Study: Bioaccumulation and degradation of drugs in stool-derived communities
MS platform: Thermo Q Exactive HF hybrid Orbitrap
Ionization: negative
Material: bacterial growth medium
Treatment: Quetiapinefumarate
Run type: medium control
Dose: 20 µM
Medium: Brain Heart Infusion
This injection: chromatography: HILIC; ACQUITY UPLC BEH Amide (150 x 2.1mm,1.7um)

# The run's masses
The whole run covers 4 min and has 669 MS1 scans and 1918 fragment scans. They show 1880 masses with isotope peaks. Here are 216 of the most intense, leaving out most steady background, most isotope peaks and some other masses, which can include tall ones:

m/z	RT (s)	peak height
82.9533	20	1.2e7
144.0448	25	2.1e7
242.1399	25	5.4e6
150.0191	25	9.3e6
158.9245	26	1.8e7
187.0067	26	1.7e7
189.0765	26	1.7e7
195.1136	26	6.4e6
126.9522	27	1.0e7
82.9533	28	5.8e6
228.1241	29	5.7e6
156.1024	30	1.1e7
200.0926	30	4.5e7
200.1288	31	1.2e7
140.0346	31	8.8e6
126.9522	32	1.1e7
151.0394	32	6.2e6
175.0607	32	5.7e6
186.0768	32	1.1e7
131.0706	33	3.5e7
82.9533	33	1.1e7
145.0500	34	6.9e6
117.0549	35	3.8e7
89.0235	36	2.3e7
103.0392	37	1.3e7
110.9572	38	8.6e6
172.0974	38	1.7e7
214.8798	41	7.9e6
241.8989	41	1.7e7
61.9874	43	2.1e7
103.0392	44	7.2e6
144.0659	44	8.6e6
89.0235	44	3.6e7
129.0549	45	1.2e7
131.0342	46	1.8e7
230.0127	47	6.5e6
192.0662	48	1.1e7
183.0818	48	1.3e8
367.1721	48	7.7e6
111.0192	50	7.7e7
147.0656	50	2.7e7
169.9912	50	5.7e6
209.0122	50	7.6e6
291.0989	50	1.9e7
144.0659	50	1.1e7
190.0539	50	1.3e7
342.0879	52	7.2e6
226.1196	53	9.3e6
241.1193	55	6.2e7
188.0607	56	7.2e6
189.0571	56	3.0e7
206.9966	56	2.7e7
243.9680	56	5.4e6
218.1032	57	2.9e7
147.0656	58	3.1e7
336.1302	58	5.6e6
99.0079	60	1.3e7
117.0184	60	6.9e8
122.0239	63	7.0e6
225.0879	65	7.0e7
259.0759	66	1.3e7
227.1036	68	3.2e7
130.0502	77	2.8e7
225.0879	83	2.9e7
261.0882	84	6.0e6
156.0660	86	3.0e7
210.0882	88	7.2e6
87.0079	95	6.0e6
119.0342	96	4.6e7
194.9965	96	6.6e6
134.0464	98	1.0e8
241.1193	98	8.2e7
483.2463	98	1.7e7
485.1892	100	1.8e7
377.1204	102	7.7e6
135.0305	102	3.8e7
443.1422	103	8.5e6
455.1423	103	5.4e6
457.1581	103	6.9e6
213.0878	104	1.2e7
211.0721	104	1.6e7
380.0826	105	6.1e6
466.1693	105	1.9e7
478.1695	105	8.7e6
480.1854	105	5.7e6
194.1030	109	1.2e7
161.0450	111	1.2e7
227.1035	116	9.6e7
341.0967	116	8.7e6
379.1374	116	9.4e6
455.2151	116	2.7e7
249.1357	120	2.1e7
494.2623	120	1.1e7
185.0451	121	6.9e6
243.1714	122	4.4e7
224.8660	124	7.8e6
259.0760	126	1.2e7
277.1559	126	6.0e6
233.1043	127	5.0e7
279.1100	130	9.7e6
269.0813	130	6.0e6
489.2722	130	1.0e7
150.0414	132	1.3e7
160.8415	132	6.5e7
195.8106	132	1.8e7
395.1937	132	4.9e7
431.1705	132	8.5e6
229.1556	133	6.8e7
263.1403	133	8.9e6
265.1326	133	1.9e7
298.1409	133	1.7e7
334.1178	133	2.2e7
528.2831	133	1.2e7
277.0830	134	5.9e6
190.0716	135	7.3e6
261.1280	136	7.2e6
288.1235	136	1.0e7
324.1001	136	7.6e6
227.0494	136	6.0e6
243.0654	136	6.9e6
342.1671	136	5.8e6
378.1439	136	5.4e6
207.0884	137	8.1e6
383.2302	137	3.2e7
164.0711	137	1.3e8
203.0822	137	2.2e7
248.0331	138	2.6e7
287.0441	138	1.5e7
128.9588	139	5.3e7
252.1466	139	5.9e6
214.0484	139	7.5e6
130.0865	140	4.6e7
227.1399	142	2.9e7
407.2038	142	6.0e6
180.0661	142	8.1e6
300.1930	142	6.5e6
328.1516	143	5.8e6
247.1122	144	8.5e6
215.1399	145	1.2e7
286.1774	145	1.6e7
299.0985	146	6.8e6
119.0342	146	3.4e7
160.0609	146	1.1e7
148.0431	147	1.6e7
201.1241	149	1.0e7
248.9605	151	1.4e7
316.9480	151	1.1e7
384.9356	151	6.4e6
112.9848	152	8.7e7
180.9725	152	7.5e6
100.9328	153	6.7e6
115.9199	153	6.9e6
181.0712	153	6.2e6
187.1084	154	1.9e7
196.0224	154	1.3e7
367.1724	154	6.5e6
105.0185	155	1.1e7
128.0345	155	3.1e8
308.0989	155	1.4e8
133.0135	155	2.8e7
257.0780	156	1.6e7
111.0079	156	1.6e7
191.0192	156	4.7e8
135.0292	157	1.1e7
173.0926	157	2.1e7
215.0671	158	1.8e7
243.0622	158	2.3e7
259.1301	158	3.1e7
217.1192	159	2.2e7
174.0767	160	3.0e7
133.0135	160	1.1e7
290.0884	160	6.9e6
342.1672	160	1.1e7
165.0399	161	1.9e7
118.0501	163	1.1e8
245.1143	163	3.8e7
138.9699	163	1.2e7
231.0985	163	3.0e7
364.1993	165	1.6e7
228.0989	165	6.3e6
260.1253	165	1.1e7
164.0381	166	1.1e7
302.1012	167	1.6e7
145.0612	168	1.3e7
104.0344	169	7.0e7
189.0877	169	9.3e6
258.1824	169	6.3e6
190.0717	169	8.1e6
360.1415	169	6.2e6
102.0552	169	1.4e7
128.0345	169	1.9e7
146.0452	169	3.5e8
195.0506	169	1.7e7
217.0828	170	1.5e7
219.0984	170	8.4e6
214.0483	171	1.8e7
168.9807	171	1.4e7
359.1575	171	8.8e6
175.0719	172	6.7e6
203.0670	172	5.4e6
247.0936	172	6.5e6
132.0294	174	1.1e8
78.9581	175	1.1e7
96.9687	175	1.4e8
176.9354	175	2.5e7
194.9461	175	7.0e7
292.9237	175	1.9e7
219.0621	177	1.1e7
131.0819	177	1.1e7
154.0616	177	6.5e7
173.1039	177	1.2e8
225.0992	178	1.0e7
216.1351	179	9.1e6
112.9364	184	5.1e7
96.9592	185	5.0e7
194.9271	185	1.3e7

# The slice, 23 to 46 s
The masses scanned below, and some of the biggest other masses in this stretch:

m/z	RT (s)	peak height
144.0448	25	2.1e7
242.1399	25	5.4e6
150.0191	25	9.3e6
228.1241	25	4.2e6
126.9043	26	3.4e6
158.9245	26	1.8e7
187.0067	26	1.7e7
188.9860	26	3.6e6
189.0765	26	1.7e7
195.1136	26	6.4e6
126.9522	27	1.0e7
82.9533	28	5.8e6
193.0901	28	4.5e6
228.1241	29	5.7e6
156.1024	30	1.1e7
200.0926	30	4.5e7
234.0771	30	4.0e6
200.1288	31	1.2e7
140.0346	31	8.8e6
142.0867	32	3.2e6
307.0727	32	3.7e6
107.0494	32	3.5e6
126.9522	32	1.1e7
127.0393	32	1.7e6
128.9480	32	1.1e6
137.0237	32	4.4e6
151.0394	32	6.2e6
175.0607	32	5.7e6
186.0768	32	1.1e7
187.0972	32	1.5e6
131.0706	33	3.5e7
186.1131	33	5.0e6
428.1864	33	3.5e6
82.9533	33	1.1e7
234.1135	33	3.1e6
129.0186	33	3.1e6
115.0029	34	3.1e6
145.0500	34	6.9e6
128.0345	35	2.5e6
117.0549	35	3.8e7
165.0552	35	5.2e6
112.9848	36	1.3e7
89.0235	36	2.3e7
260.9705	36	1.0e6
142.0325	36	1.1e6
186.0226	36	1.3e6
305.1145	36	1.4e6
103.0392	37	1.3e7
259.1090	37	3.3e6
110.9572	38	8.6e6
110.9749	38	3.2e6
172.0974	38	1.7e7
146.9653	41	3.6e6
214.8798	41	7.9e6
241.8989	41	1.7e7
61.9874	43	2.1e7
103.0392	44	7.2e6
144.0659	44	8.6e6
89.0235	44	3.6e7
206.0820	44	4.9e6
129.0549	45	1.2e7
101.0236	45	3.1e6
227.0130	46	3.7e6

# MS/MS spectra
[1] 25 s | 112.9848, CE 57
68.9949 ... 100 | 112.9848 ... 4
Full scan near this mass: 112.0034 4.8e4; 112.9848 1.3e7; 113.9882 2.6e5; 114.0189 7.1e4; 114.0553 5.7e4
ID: [M-H]- of C2HF3O2, probably Trifluoroacetic acid, O=C(O)C(F)(F)F. Class: Carboxylic acids and derivatives. This scan alone may not settle the call.
Chance of each structure for C2HF3O2 [M-H]-:
Trifluoroacetic acid, O=C(O)C(F)(F)F (0.77)
other (0.23)
Assigned peaks:
68.9949 CF3- (CO2 lost)
112.9848 C2F3O2- precursor

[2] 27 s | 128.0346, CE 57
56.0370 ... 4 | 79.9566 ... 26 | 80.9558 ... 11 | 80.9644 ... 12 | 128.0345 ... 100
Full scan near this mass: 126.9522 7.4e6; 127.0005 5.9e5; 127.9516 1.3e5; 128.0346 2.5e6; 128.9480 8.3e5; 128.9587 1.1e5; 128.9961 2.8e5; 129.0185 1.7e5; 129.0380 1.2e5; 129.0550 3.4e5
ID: Best ion formula, uncertain: C5H6NO3-.

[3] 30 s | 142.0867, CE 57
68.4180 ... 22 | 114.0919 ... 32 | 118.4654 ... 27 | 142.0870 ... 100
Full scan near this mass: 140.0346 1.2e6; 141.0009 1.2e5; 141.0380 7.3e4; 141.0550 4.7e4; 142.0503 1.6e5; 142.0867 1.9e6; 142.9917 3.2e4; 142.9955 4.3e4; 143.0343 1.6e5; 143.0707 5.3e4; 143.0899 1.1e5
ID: The ion is C7H12NO2-. May be an in-source fragment.

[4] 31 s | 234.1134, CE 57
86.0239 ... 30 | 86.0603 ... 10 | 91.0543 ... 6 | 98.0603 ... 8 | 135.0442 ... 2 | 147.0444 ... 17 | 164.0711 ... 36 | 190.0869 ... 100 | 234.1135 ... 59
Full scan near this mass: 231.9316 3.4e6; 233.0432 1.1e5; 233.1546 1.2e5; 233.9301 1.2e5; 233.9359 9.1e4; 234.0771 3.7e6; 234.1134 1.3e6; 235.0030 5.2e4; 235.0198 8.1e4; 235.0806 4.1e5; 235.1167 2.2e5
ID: [M-H]- of C13H17NO3, probably Phe-C4:0, CCCC(=O)NC(Cc1ccccc1)C(=O)O. Class: Carboxylic acids and derivatives. The spectrum may be mixed.
Chance of each structure for C13H17NO3 [M-H]-:
Phe-C4:0, CCCC(=O)NC(Cc1ccccc1)C(=O)O (0.76)
2-(2-methylpropanoylamino)-3-phenylpropanoic acid, CC(C)C(=O)NC(Cc1ccccc1)C(=O)O (0.10)
other (0.14)
Assigned peaks:
86.0239 C3H4NO2- (C10H12O lost)
86.0603 C4H8NO- (C9H8O2 lost)
91.0543 C7H7- (C6H9NO3 lost)
98.0603 C5H8NO- (C8H8O2 lost)
147.0444 C9H7O2- (C4H9NO lost)
164.0711 C9H10NO2- (C4H6O lost)
190.0869 C11H12NO2- (C2H4O lost)
234.1135 C13H16NO3- precursor

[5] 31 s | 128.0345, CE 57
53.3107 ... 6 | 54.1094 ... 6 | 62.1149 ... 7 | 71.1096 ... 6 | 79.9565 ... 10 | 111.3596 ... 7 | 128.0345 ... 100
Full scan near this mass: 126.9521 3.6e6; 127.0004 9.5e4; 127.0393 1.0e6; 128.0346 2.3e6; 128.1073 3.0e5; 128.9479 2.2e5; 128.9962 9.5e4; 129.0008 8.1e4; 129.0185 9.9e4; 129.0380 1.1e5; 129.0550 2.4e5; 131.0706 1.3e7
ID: Best ion formula, uncertain: C5H6NO3-. This ion alone may not settle the call.

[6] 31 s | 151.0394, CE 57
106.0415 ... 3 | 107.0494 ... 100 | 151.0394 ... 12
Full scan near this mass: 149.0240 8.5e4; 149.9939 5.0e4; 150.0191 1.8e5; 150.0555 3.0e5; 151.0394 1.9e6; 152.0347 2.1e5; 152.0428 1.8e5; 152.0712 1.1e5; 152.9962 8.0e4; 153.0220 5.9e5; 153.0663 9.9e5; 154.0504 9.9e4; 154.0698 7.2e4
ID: C8H7O3-; most likely C8H8O3 as [M-H]-. No structure assigned.
Chance of each structure for C8H8O3 [M-H]-:
4-hydroxy-3-methylbenzoic acid, Cc1cc(C(=O)O)ccc1O (0.28)
3-Methylsalicylic acid, Cc1cccc(C(=O)O)c1O (0.06)
2-Hydroxyphenylacetic acid, O=C(O)Cc1ccccc1O (0.06)
6-Methylsalicylic acid, Cc1cccc(O)c1C(=O)O (0.05)
5-Methylsalicylic acid, Cc1ccc(O)c(C(=O)O)c1 (0.05)
other (0.50)
Assigned peaks:
107.0494 C7H7O- (CO2 lost)
151.0394 C8H7O3- precursor

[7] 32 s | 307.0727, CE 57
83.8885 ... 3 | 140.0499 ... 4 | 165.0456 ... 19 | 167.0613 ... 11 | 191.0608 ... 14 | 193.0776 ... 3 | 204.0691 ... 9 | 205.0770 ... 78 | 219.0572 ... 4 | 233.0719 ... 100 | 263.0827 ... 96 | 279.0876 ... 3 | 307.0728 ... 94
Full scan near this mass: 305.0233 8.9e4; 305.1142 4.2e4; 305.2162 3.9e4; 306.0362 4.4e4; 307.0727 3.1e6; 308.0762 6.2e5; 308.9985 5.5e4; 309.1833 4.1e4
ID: [M-H]- of C17H12N2O4, probably Flazin, O=C(O)c1cc2c([nH]c3ccccc32)c(-c2ccc(CO)o2)n1. Class: Harmala alkaloids.
Chance of each structure for C17H12N2O4 [M-H]-:
Flazin, O=C(O)c1cc2c([nH]c3ccccc32)c(-c2ccc(CO)o2)n1 (0.75)
other (0.25)
Assigned peaks:
167.0613 C11H7N2- (C6H4O4 lost)
191.0608 C13H7N2- (C4H4O4 lost)
205.0770 C14H9N2- (C3H2O4 lost)
233.0719 C15H9N2O- (C2H2O3 lost)
263.0827 C16H11N2O2- (CO2 lost)
307.0728 C17H11N2O4- precursor

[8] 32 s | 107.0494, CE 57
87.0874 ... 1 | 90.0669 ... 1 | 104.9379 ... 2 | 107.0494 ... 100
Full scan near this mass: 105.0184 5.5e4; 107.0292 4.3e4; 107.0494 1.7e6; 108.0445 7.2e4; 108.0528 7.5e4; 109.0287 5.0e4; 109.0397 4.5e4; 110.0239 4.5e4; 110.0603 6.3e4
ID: Elutes with scan 6, whose fragments include this mass, so it may be a piece formed before the scan. Without that clue: Best ion formula, uncertain: C7H7O-. May be an in-source fragment.

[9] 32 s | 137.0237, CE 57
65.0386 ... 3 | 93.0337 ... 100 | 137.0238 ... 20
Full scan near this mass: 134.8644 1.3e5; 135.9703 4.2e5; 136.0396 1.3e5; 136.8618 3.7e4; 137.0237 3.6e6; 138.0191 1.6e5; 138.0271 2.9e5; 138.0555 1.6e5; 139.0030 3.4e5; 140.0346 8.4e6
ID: Tentatively Salicylic acid, O=C(O)c1ccccc1O (C7H6O3, [M-H]-).
Chance of each structure for C7H6O3 [M-H]-:
Salicylic acid, O=C(O)c1ccccc1O (0.54)
4-Hydroxybenzoic acid, O=C(O)c1ccc(O)cc1 (0.13)
5-oxocyclohexa-1,3-diene-1-carboxylic acid, O=C1C=CC=C(C(=O)O)C1 (0.04)
other (0.29)
Assigned peaks:
93.0337 C6H5O- (CO2 lost)
137.0238 C7H5O3- precursor

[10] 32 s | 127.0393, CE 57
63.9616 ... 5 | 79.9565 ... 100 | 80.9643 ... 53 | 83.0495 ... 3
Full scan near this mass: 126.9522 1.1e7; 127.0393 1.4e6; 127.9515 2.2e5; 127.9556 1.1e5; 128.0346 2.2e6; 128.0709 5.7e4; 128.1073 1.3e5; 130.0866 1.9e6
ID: Likely inorganic or metal-containing ion. The spectrum may be mixed.

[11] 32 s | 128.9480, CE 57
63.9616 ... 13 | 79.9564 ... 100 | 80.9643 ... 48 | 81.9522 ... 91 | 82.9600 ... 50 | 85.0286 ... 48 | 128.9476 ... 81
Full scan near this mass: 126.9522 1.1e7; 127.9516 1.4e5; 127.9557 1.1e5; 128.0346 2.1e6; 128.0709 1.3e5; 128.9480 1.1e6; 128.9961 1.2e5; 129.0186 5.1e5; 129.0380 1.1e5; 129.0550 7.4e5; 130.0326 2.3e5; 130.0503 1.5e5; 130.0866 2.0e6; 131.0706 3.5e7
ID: Likely inorganic or metal-containing ion. The spectrum may be mixed.

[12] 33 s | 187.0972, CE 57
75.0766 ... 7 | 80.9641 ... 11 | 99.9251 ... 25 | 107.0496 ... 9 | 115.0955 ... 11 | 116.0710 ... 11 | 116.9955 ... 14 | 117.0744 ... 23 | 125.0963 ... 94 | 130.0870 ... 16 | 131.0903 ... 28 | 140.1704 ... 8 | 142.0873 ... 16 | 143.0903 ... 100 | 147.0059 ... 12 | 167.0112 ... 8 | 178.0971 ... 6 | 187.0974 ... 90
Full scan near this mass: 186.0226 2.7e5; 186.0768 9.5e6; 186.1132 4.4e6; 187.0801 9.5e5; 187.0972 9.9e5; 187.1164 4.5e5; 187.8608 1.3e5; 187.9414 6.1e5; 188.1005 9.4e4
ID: The ion is C9H15O4-. Much of the strong signal is not assigned to this ion. The spectrum may be mixed.

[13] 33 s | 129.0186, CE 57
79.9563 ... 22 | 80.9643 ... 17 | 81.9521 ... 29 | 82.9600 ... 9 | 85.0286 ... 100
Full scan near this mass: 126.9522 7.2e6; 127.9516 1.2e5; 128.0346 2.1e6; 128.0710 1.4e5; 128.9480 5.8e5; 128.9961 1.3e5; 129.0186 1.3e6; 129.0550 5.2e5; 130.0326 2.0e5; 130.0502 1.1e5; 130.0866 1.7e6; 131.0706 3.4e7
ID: C5H5O4-; most likely C5H6O4 as [M-H]-. No structure assigned. The spectrum may be mixed.
Chance of each structure for C5H6O4 [M-H]-:
Citraconic acid, CC(=CC(=O)O)C(=O)O (0.11)
Itaconic acid, C=C(CC(=O)O)C(=O)O (0.07)
2-(4-oxooxetan-2-yl)acetic acid, O=C(O)CC1CC(=O)O1 (0.05)
3-acetyloxirane-2-carboxylic acid, CC(=O)C1OC1C(=O)O (0.03)
other (0.74)
Assigned peaks:
85.0286 C4H5O2- (CO2 lost)

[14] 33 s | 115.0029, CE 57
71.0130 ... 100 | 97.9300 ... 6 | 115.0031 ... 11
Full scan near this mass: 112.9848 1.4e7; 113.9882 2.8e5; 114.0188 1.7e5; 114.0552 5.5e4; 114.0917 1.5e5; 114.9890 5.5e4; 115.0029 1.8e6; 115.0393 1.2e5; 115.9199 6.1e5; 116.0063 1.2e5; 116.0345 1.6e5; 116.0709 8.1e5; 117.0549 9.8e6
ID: The ion is C4H3O4-. This scan alone may not settle the call.
Assigned peaks:
71.0130 C3H3O2- (CO2 lost)
115.0031 C4H3O4- precursor

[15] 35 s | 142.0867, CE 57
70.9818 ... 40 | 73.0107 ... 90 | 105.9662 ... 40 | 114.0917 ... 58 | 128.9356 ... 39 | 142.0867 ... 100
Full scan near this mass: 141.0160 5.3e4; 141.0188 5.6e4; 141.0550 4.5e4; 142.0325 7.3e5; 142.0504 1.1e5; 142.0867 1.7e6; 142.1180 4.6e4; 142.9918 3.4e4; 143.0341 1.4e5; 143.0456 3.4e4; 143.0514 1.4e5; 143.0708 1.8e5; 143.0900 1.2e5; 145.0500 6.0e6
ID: Best ion formula, uncertain: C7H12NO2-. May be an in-source fragment.

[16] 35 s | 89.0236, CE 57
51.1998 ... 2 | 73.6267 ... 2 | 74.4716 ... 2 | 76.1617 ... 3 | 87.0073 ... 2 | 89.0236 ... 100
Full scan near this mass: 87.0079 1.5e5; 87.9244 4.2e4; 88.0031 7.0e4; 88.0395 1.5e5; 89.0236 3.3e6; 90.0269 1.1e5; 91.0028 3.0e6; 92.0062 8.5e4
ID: The ion is C3H5O3-. This scan alone may not settle the call.

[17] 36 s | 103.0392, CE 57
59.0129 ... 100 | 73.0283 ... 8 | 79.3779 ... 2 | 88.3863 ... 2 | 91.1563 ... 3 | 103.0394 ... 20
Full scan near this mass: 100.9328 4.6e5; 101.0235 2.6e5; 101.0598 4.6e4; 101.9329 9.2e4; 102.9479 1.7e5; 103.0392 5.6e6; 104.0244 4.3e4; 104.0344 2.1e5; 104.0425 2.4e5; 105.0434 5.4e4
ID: The ion is C4H7O3-.
Assigned peaks:
59.0129 C2H3O2- (C2H4O lost)
73.0283 C3H5O2- (CH2O lost)
103.0394 C4H7O3- precursor

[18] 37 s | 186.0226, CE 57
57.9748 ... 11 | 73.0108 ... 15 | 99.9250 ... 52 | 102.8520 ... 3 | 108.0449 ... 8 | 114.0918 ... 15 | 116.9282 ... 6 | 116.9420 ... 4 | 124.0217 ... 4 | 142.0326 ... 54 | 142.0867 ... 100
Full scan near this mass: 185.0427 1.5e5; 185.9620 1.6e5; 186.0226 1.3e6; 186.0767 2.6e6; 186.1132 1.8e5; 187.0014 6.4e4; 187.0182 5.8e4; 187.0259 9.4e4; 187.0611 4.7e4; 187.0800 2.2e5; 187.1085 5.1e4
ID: Best ion formula, uncertain: C7H8NO3S-. Much of the strong signal is not assigned to this ion. The spectrum may be mixed.

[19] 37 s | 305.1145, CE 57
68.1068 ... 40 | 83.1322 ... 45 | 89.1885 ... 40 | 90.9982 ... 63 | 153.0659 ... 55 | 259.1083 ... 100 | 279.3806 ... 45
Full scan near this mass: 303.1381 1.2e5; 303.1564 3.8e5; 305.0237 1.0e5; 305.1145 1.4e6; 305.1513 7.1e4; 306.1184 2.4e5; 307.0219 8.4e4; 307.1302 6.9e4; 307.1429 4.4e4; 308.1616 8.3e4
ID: Best ion formula, uncertain: C15H17N2O5-. Much of the strong signal is not assigned to this ion.

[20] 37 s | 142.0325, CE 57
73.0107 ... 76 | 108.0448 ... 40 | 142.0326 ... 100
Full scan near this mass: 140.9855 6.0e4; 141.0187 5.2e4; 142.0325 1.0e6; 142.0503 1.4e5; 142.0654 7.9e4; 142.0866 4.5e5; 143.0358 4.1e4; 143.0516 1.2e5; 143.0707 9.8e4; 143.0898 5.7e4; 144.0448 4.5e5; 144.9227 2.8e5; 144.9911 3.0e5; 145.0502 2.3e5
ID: Best ion formula, uncertain: C6H8NOS-.
Assigned peaks:
73.0107 C3H5S- (C3H3NO lost)
108.0448 C6H6NO- (H2S lost)
142.0326 C6H8NOS- precursor

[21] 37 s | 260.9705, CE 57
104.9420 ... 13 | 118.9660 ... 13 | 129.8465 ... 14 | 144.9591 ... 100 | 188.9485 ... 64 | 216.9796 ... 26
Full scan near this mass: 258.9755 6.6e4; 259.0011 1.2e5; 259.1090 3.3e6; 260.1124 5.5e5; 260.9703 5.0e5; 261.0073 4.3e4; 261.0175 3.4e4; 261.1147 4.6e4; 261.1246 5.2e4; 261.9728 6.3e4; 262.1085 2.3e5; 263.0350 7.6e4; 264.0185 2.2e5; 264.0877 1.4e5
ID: Likely inorganic or metal-containing ion.

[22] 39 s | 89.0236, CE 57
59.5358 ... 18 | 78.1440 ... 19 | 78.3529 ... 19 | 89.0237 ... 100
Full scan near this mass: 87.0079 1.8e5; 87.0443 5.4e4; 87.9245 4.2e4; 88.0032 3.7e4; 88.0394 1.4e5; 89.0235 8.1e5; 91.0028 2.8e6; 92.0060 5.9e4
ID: The ion is C3H5O3-. This scan alone may not settle the call.

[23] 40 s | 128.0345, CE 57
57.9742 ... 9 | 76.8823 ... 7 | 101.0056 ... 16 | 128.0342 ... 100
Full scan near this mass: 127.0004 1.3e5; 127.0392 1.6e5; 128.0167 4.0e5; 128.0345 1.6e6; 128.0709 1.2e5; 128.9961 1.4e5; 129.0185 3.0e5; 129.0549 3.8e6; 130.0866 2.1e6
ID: Best ion formula, uncertain: C5H6NO3-.

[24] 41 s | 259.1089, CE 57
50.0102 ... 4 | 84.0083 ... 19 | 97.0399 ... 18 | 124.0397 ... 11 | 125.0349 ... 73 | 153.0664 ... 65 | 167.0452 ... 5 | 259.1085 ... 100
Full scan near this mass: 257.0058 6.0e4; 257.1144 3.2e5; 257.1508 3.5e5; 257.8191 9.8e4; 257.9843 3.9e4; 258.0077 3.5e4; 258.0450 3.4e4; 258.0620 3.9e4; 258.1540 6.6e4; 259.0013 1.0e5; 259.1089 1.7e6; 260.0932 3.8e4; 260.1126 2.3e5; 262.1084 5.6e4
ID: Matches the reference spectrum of cyclo(tyrosyl-prolyl). Formula C14H16N2O3, ion [M-H]-, structure C1CC2C(O)=NC(Cc3ccc(O)cc3)C(=O)N2C1. Isomers are not excluded. Belongs to Carboxylic acids and derivatives.
Assigned peaks:
84.0083 C3H2NO2- (C11H13NO lost)
97.0399 C4H5N2O- (C10H10O2 lost)
124.0397 C6H6NO2- (C8H9NO lost)
125.0349 C5H5N2O2- (C9H10O lost)
153.0664 C7H9N2O2- (C7H6O lost)
259.1085 C14H15N2O3- precursor

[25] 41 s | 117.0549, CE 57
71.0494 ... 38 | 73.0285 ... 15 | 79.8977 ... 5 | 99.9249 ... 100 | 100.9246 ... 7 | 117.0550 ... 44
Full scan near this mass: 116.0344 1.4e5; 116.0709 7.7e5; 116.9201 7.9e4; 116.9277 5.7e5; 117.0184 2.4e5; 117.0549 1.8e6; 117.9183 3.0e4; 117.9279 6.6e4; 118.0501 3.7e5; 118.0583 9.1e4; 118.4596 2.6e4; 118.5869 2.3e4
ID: The ion is C5H9O3-.

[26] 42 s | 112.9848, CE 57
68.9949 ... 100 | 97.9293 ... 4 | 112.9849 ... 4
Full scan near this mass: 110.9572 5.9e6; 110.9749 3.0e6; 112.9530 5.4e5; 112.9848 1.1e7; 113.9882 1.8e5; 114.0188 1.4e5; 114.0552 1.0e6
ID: [M-H]- of C2HF3O2, probably Trifluoroacetic acid, O=C(O)C(F)(F)F. Class: Carboxylic acids and derivatives.
Chance of each structure for C2HF3O2 [M-H]-:
Trifluoroacetic acid, O=C(O)C(F)(F)F (0.82)
other (0.18)
Assigned peaks:
68.9949 CF3- (CO2 lost)
112.9849 C2F3O2- precursor

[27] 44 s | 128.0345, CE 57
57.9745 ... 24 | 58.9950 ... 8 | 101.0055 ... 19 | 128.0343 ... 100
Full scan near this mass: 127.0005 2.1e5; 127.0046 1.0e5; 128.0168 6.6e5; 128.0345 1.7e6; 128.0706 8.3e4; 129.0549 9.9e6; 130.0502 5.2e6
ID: The ion is C5H6NO3-. This scan alone may not settle the call.

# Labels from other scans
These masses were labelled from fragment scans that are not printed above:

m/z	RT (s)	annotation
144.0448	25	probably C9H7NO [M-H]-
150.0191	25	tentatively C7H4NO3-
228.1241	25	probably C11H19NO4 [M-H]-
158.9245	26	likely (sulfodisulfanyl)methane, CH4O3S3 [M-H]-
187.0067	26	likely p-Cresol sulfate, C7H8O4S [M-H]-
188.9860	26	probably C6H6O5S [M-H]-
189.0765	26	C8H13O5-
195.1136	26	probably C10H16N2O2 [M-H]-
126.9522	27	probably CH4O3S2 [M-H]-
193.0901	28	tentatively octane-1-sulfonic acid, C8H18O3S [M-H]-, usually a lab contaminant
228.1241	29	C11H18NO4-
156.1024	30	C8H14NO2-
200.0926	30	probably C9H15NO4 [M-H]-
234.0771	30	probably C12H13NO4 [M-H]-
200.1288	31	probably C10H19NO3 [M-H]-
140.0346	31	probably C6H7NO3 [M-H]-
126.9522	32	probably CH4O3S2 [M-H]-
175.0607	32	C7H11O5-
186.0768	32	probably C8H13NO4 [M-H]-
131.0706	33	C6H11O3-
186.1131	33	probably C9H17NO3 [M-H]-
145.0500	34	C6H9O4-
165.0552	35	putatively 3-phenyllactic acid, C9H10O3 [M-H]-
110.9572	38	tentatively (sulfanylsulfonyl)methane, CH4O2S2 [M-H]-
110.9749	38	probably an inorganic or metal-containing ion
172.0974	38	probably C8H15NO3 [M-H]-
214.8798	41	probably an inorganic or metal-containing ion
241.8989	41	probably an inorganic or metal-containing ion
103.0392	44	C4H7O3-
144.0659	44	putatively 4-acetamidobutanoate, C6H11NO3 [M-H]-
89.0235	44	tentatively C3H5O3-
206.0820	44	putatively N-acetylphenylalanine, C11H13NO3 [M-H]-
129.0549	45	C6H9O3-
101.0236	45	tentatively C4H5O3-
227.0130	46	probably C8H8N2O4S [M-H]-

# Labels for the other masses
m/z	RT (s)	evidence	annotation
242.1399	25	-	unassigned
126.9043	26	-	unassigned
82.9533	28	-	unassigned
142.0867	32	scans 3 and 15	probably C7H12NO2-
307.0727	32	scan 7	likely Flazin, C17H12N2O4 [M-H]-
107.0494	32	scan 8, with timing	C7H7O-, probably an in-source fragment of the molecule that gives 151.0394 (C8H8O3)
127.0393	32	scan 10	probably an inorganic or metal-containing ion
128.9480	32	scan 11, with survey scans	probably an isotope peak of 126.9522
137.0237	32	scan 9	tentatively Salicylic acid, C7H6O3 [M-H]-
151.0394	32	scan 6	probably C8H8O3 [M-H]-
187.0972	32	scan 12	probably C9H15O4- (the spectrum may be mixed)
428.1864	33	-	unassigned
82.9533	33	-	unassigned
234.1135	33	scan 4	likely Phe-C4:0, C13H17NO3 [M-H]- (the spectrum may be mixed)
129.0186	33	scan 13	probably C5H6O4 [M-H]- (the spectrum may be mixed)
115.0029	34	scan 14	probably C4H3O4-
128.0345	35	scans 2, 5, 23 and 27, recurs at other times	tentatively C5H6NO3- (perhaps background, or a peak's tail)
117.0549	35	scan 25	probably C5H9O3-
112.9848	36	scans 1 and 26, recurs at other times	likely Trifluoroacetic acid, C2HF3O2 [M-H]-, usually a lab contaminant (perhaps background, or a peak's tail)
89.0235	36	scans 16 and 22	probably C3H5O3-
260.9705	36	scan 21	probably an inorganic or metal-containing ion
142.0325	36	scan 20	tentatively C6H8NOS-
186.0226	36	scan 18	tentatively C7H8NO3S- (the spectrum may be mixed)
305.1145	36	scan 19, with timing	probably [M+HCOO]- of the molecule that gives 259.1090 (putatively cyclo(tyrosyl-prolyl))
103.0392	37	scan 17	C4H7O3-
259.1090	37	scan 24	putatively cyclo(tyrosyl-prolyl), C14H16N2O3 [M-H]-
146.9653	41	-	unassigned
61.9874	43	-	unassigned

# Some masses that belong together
- At 32 s, 2 masses probably come from one molecule, C8H8O3: 151.0394 [M-H]- and 107.0494 fragment.
- At 37 s, 2 masses probably come from one molecule, putatively cyclo(tyrosyl-prolyl) (C14H16N2O3): 259.1090 [M-H]- and 305.1145 [M+HCOO]-.